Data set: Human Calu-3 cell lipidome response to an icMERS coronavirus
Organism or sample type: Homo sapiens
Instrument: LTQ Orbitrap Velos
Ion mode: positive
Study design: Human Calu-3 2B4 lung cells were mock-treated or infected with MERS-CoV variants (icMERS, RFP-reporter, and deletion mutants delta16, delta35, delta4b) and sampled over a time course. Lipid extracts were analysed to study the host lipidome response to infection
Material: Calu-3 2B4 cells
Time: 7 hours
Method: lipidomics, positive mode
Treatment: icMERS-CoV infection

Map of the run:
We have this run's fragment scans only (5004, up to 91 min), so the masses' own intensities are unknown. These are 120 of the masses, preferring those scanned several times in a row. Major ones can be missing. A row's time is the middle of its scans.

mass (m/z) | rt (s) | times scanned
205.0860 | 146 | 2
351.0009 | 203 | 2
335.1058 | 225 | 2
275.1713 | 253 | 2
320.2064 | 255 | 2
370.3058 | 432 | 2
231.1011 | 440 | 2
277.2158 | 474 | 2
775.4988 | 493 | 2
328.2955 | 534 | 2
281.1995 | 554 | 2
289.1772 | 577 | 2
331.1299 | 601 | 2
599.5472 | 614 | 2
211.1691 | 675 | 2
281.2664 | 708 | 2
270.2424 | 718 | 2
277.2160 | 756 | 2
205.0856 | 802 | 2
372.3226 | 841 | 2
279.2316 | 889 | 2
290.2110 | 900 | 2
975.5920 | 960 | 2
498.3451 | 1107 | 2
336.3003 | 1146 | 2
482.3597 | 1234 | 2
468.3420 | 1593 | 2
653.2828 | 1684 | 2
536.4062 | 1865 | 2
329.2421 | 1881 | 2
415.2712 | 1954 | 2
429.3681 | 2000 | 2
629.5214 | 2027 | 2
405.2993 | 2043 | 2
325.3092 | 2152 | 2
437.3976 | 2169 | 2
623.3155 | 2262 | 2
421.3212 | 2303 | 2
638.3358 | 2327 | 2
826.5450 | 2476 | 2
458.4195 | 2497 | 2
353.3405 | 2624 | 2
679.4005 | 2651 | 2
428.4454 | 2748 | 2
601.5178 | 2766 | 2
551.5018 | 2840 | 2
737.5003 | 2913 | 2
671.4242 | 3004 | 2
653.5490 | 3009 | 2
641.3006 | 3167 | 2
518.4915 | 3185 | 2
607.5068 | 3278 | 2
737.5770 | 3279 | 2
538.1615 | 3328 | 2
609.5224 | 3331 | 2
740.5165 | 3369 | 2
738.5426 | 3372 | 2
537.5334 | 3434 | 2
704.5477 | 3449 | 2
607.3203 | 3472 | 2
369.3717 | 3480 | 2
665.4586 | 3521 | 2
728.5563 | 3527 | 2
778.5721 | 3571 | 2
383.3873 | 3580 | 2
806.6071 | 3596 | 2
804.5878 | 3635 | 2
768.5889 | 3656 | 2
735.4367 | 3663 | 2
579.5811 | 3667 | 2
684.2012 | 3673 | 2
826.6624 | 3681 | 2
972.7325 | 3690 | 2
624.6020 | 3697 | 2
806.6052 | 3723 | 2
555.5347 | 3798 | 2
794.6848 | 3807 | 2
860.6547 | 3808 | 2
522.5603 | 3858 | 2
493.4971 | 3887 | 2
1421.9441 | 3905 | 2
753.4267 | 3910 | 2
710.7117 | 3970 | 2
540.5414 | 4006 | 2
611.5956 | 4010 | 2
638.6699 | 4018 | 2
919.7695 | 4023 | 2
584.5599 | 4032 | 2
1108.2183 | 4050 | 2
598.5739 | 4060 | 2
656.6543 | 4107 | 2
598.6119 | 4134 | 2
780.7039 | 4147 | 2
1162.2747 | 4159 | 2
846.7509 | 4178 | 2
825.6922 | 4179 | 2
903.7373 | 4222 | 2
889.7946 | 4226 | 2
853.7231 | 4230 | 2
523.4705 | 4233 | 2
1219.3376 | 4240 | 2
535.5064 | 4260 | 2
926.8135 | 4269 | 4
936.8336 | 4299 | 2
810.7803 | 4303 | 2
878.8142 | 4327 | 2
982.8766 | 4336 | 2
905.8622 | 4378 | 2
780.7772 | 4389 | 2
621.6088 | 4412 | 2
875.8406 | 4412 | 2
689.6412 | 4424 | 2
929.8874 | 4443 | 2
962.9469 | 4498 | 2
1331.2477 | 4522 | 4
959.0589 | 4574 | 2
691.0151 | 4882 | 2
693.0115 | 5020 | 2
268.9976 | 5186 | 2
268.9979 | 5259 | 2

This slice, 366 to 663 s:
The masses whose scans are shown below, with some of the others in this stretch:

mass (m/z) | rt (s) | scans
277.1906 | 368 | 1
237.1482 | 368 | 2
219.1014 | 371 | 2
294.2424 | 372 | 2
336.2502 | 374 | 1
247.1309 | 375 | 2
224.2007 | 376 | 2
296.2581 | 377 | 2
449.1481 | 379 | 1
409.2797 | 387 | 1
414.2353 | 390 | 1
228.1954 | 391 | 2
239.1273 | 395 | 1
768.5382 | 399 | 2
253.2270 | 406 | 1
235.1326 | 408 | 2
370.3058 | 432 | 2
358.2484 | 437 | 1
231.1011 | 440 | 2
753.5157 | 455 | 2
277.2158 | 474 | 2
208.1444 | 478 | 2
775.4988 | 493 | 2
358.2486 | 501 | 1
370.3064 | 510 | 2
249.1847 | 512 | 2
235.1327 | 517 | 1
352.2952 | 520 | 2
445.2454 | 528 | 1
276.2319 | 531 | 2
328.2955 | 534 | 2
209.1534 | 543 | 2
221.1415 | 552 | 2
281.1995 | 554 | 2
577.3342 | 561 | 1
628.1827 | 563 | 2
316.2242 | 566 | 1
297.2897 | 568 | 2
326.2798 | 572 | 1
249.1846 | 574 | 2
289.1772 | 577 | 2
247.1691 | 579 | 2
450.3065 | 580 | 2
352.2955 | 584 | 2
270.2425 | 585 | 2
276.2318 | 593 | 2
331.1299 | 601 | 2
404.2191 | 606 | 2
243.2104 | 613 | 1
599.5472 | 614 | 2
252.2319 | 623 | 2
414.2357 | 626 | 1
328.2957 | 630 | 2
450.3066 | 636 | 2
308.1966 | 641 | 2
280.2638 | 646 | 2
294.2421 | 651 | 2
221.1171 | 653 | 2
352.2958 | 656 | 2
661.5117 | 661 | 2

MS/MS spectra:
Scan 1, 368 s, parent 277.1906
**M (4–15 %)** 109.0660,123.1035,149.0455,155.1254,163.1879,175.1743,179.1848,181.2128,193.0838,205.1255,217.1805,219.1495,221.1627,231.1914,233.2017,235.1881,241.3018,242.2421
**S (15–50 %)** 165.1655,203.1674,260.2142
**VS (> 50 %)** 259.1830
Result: Tentative composition C16H25N2O2+.

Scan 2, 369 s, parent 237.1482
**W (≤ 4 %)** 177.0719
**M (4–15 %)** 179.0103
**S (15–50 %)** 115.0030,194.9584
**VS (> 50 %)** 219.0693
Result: The ion is C14H21O3+. A better scan would help confirm this. Some main peaks are unassigned, so the spectrum may be mixed.

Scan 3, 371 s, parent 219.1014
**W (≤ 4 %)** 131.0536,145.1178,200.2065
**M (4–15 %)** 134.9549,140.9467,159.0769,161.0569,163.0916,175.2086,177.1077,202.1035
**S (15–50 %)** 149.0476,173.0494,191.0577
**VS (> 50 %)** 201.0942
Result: The ion is C13H15O3+. A better scan would help confirm this. Some main peaks are unassigned, so the spectrum may be mixed.

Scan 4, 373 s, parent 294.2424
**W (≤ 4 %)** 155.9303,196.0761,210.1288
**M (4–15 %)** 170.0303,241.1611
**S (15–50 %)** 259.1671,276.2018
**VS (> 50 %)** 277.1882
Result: The ion is C18H32NO2+. A better scan would help confirm this. Some main peaks are unassigned, so the spectrum may be mixed.

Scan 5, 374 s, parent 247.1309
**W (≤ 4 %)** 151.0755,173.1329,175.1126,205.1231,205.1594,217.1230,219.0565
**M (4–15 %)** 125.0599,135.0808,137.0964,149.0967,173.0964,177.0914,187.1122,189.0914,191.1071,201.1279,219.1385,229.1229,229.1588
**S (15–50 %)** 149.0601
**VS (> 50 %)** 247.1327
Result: Tentative composition C15H19O3+.
Peak assignments: 125.0599 = C7H9O2+; 135.0808 = C9H11O+; 137.0964 = C9H13O+; 149.0601 = C9H9O2+; 149.0967 = C10H13O+; 151.0755 = C9H11O2+; 173.0964 = C12H13O+; 173.1329 = C13H17+; 175.1126 = C12H15O+; 177.0914 = C11H13O2+; 187.1122 = C13H15O+; 189.0914 = C12H13O2+; 191.1071 = C12H15O2+; 201.1279 = C14H17O+; 205.1231 = C13H17O2+; 217.1230 = C14H17O2+; 219.1385 = C14H19O2+; 229.1229 = C15H17O2+; 247.1327 = precursor

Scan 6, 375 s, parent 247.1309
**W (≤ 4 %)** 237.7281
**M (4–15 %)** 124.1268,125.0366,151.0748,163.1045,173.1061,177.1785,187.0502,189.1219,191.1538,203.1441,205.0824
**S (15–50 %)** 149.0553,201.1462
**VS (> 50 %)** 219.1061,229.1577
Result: Tentative composition C15H19O3+. A better scan would help confirm this. Some main peaks are unassigned, so the spectrum may be mixed.

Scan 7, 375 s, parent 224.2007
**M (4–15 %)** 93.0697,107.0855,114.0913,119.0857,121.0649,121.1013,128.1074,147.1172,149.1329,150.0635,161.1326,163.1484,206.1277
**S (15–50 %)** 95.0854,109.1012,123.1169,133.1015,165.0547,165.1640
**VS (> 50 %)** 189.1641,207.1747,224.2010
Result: A weak lead: FA 14:2 amide, C14H25NO, [M+H]+.
Peak assignments: 93.0697 = C7H9+; 95.0854 = C7H11+; 107.0855 = C8H11+; 109.1012 = C8H13+; 114.0913 = C6H12NO+; 119.0857 = C9H11+; 121.0649 = C8H9O+; 121.1013 = C9H13+; 123.1169 = C9H15+; 128.1074 = C7H14NO+; 147.1172 = C11H15+; 149.1329 = C11H17+; 161.1326 = C12H17+; 163.1484 = C12H19+; 165.1640 = C12H21+; 189.1641 = C14H21+; 207.1747 = C14H23O+; 224.2010 = precursor

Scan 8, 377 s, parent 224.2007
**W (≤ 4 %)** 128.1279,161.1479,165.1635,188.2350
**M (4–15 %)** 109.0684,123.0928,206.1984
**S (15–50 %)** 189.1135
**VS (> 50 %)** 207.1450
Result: The ion is C14H26NO+. A better scan would help confirm this. Some main peaks are unassigned, so the spectrum may be mixed.

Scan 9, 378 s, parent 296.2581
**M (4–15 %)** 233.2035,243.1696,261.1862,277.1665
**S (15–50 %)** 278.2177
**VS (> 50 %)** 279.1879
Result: The ion is C18H34NO2+. A better scan would help confirm this. Some main peaks are unassigned, so the spectrum may be mixed.

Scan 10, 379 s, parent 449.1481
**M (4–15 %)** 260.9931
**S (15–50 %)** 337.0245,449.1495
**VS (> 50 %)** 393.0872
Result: Tentative composition C19H31O8P2+. A better scan would help confirm this.
Peak assignments: 260.9931 = C5H11O8P2+; 337.0245 = C11H15O8P2+; 393.0872 = C15H23O8P2+; 449.1495 = precursor
Possible structures for C19H30O8P2 [M+H]+ (probability): CC(C)(C)c1ccc(OP2(=O)OCC3(COP(=O)(O)OC3)CO2)c(C(C)(C)C)c1: 32%; not listed: 68%

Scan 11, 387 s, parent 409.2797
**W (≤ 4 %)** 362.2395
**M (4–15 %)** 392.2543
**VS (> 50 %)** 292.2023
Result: Tentative composition C21H37N4O4+.
Peak assignments: 292.2023 = C16H26N3O2+; 392.2543 = C21H34N3O4+
Possible structures for C21H36N4O4 [M+H]+ (probability): CCCCCCCCCC(=O)NC(Cc1cnc[nH]1)C(=O)NC(C(=O)O)C(C)C (in silico): 13%; not listed: 87%

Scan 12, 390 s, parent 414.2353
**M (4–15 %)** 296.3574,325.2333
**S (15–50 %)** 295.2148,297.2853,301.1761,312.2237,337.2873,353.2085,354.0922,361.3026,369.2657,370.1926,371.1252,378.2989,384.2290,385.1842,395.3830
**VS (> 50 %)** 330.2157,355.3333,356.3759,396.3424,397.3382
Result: Tentative composition C21H33N3NaO4+. This ion alone may not settle the call.

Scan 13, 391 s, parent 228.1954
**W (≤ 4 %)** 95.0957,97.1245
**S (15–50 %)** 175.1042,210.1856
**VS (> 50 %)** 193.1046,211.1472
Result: Tentative composition C13H26NO2+. Some main peaks are unassigned, so the spectrum may be mixed.

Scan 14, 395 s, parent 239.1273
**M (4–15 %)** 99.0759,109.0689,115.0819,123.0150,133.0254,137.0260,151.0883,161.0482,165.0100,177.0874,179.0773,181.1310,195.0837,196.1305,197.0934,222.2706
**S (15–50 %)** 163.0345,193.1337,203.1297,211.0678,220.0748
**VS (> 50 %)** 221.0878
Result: Tentative composition C13H19O4+. A better scan would help confirm this. Some main peaks are unassigned, so the spectrum may be mixed.

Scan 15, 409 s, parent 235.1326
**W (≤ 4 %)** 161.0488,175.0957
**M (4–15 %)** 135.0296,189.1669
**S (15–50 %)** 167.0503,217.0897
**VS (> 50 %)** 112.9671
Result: The ion is C14H19O3+. A better scan would help confirm this. Some main peaks are unassigned, so the spectrum may be mixed.

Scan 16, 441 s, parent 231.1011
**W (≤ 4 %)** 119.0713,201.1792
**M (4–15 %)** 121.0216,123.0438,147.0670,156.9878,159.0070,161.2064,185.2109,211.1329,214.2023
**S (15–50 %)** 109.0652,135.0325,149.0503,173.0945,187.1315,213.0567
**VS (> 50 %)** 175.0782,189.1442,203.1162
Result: The ion is C14H15O3+. A better scan would help confirm this. Some main peaks are unassigned, so the spectrum may be mixed.

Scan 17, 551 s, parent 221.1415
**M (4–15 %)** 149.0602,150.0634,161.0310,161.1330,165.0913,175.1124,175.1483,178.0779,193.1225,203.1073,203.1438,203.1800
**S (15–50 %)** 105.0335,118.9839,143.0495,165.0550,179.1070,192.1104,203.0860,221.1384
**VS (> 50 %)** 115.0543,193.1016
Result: By mass alone: 161.1330 C12H17+.

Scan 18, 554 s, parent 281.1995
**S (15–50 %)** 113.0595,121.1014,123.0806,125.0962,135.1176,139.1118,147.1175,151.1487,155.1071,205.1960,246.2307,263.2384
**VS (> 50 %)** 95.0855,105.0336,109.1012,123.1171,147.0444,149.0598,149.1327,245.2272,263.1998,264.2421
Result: By mass alone: 151.1487 C11H19+, 149.1327 C11H17+, 147.1175 C11H15+, 135.1176 C10H15+, 123.1171 C9H15+, 121.1014 C9H13+, 109.1012 C8H13+, 95.0855 C7H11+.

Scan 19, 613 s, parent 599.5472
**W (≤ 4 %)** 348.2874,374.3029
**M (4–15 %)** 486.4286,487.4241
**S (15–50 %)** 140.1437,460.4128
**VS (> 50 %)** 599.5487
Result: Likely formula C35H66N8 ([M+H]+, ion C35H67N8+). Likely class: Organonitrogen compounds.
Peak assignments: 140.1437 = C9H18N+; 348.2874 = C18H34N7+; 374.3029 = C20H36N7+; 460.4128 = C26H50N7+; 486.4286 = C28H52N7+; 487.4241 = C27H51N8+; 599.5487 = precursor
Possible structures for C35H66N8 [M+H]+ (probability): CC(C)(C)CC(C)(C)Nc1nc2nc(n1)N(C1CC(C)(C)NC(C)(C)C1)CCCCCCN2C1CC(C)(C)NC(C)(C)C1: 25%; Cc1nc(NC2CCCCC2)nc(N(CCCCCCN(C)C2CC(C)(C)NC(C)(C)C2)C2CC(C)(C)NC(C)(C)C2)n1: 6%; not listed: 69%

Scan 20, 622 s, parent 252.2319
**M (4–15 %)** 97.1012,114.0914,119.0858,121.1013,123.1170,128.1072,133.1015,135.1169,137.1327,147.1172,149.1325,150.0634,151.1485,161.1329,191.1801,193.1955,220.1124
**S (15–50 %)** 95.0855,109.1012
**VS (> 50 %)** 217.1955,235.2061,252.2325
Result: Likely formula C16H29NO ([M+H]+, ion C16H30NO+). Likely class: Fatty Acyls.
Peak assignments: 95.0855 = C7H11+; 97.1012 = C7H13+; 109.1012 = C8H13+; 114.0914 = C6H12NO+; 119.0858 = C9H11+; 121.1013 = C9H13+; 123.1170 = C9H15+; 128.1072 = C7H14NO+; 133.1015 = C10H13+; 135.1169 = C10H15+; 137.1327 = C10H17+; 149.1325 = C11H17+; 151.1485 = C11H19+; 191.1801 = C14H23+; 193.1955 = C14H25+; 217.1955 = C16H25+; 235.2061 = C16H27O+; 252.2325 = precursor

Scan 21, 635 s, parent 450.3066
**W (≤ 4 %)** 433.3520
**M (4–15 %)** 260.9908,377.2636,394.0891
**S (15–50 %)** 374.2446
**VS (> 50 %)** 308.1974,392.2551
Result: No confident match or formula.

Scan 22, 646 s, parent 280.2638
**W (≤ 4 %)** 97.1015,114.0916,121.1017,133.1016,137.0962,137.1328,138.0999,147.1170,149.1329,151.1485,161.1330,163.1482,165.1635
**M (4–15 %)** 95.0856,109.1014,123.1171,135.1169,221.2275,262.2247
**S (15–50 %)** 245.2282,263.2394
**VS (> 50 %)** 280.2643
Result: The ion is C18H34NO+.
Peak assignments: 95.0856 = C7H11+; 97.1015 = C7H13+; 109.1014 = C8H13+; 114.0916 = C6H12NO+; 121.1017 = C9H13+; 123.1171 = C9H15+; 133.1016 = C10H13+; 135.1169 = C10H15+; 137.0962 = C9H13O+; 137.1328 = C10H17+; 147.1170 = C11H15+; 149.1329 = C11H17+; 151.1485 = C11H19+; 163.1482 = C12H19+; 165.1635 = C12H21+; 221.2275 = C16H29+; 280.2643 = precursor

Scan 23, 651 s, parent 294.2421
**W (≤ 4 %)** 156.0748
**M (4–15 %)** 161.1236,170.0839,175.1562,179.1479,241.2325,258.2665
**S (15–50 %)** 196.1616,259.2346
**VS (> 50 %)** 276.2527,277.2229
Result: Tentative composition C18H32NO2+. Some main peaks are unassigned, so the spectrum may be mixed.

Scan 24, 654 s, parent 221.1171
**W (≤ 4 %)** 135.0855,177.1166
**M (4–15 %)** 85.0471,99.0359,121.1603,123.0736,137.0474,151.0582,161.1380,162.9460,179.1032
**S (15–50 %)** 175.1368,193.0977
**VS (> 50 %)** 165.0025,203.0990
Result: The ion is C13H17O3+. A better scan would help confirm this. Some main peaks are unassigned, so the spectrum may be mixed.

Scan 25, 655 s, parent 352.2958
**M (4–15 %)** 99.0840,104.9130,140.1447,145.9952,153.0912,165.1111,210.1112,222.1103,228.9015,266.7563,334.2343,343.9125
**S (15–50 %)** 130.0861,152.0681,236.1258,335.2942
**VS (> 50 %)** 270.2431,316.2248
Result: Tentative composition C20H38N3O2+. A better scan would help confirm this.
Peak assignments: 130.0861 = C6H12NO2+; 153.0912 = C9H13O2+; 270.2431 = C16H32NO2+; 335.2942 = C20H37N3O+•

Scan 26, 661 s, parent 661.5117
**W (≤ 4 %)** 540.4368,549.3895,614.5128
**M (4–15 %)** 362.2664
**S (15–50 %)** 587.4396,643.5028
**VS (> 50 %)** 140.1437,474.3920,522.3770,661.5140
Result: Mass differences fit H2O to 643.5028. By mass alone: 140.1437 C9H18N+. Ranked ion formulas (unconfirmed): C34H69N4O8+ 0.09.

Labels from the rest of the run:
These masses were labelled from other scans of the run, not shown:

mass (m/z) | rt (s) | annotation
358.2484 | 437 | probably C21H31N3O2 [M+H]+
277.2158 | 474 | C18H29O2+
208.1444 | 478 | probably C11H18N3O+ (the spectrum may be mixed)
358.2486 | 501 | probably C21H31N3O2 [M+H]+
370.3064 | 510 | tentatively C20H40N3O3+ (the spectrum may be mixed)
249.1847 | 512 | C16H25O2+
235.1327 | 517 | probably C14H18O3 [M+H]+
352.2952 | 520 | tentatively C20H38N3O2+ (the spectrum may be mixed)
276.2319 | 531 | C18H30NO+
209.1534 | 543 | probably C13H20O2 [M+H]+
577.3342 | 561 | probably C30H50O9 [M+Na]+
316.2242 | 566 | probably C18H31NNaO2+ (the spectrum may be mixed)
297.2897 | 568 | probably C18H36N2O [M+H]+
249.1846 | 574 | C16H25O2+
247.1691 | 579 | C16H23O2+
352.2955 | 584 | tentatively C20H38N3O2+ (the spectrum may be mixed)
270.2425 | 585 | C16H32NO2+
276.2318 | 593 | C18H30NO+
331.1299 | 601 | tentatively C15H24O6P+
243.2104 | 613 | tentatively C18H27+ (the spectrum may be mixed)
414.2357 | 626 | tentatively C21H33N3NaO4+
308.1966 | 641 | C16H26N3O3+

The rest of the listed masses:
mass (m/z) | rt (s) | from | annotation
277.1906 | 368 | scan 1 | tentatively C16H25N2O2+
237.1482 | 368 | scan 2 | probably C14H21O3+ (the spectrum may be mixed)
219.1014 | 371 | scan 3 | probably C13H15O3+ (the spectrum may be mixed)
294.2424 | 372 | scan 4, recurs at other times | probably C18H32NO2+ (the spectrum may be mixed) (perhaps background, or a peak's tail)
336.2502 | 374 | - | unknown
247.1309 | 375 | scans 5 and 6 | tentatively C15H19O3+
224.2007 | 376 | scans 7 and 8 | tentatively FA 14:2 amide, C14H25NO [M+H]+
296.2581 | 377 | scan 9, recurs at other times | probably C18H34NO2+ (the spectrum may be mixed) (perhaps background, or a peak's tail)
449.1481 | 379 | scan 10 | tentatively C19H31O8P2+
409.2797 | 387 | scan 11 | tentatively C21H37N4O4+
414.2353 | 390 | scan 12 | tentatively C21H33N3NaO4+
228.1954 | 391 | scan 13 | tentatively C13H26NO2+ (the spectrum may be mixed)
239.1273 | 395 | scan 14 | tentatively C13H19O4+ (the spectrum may be mixed)
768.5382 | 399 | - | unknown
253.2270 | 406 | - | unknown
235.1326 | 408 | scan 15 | probably C14H19O3+ (the spectrum may be mixed)
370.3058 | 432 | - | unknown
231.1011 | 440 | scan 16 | probably C14H15O3+ (the spectrum may be mixed)
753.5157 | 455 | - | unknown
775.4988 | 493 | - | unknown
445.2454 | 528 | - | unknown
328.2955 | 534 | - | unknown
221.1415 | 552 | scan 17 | unknown
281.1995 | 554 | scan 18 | unknown
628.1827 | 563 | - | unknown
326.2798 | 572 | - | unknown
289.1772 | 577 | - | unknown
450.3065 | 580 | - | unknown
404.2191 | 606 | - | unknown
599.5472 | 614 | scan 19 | probably C35H66N8 [M+H]+
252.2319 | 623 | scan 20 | probably C16H29NO [M+H]+
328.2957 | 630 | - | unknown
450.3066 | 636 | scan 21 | unknown
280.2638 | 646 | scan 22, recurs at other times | C18H34NO+ (perhaps background, or a peak's tail)
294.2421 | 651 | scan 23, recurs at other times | tentatively C18H32NO2+ (the spectrum may be mixed) (perhaps background, or a peak's tail)
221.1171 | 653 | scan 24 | probably C13H17O3+ (the spectrum may be mixed)
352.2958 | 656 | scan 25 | tentatively C20H38N3O2+
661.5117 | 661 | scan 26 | unknown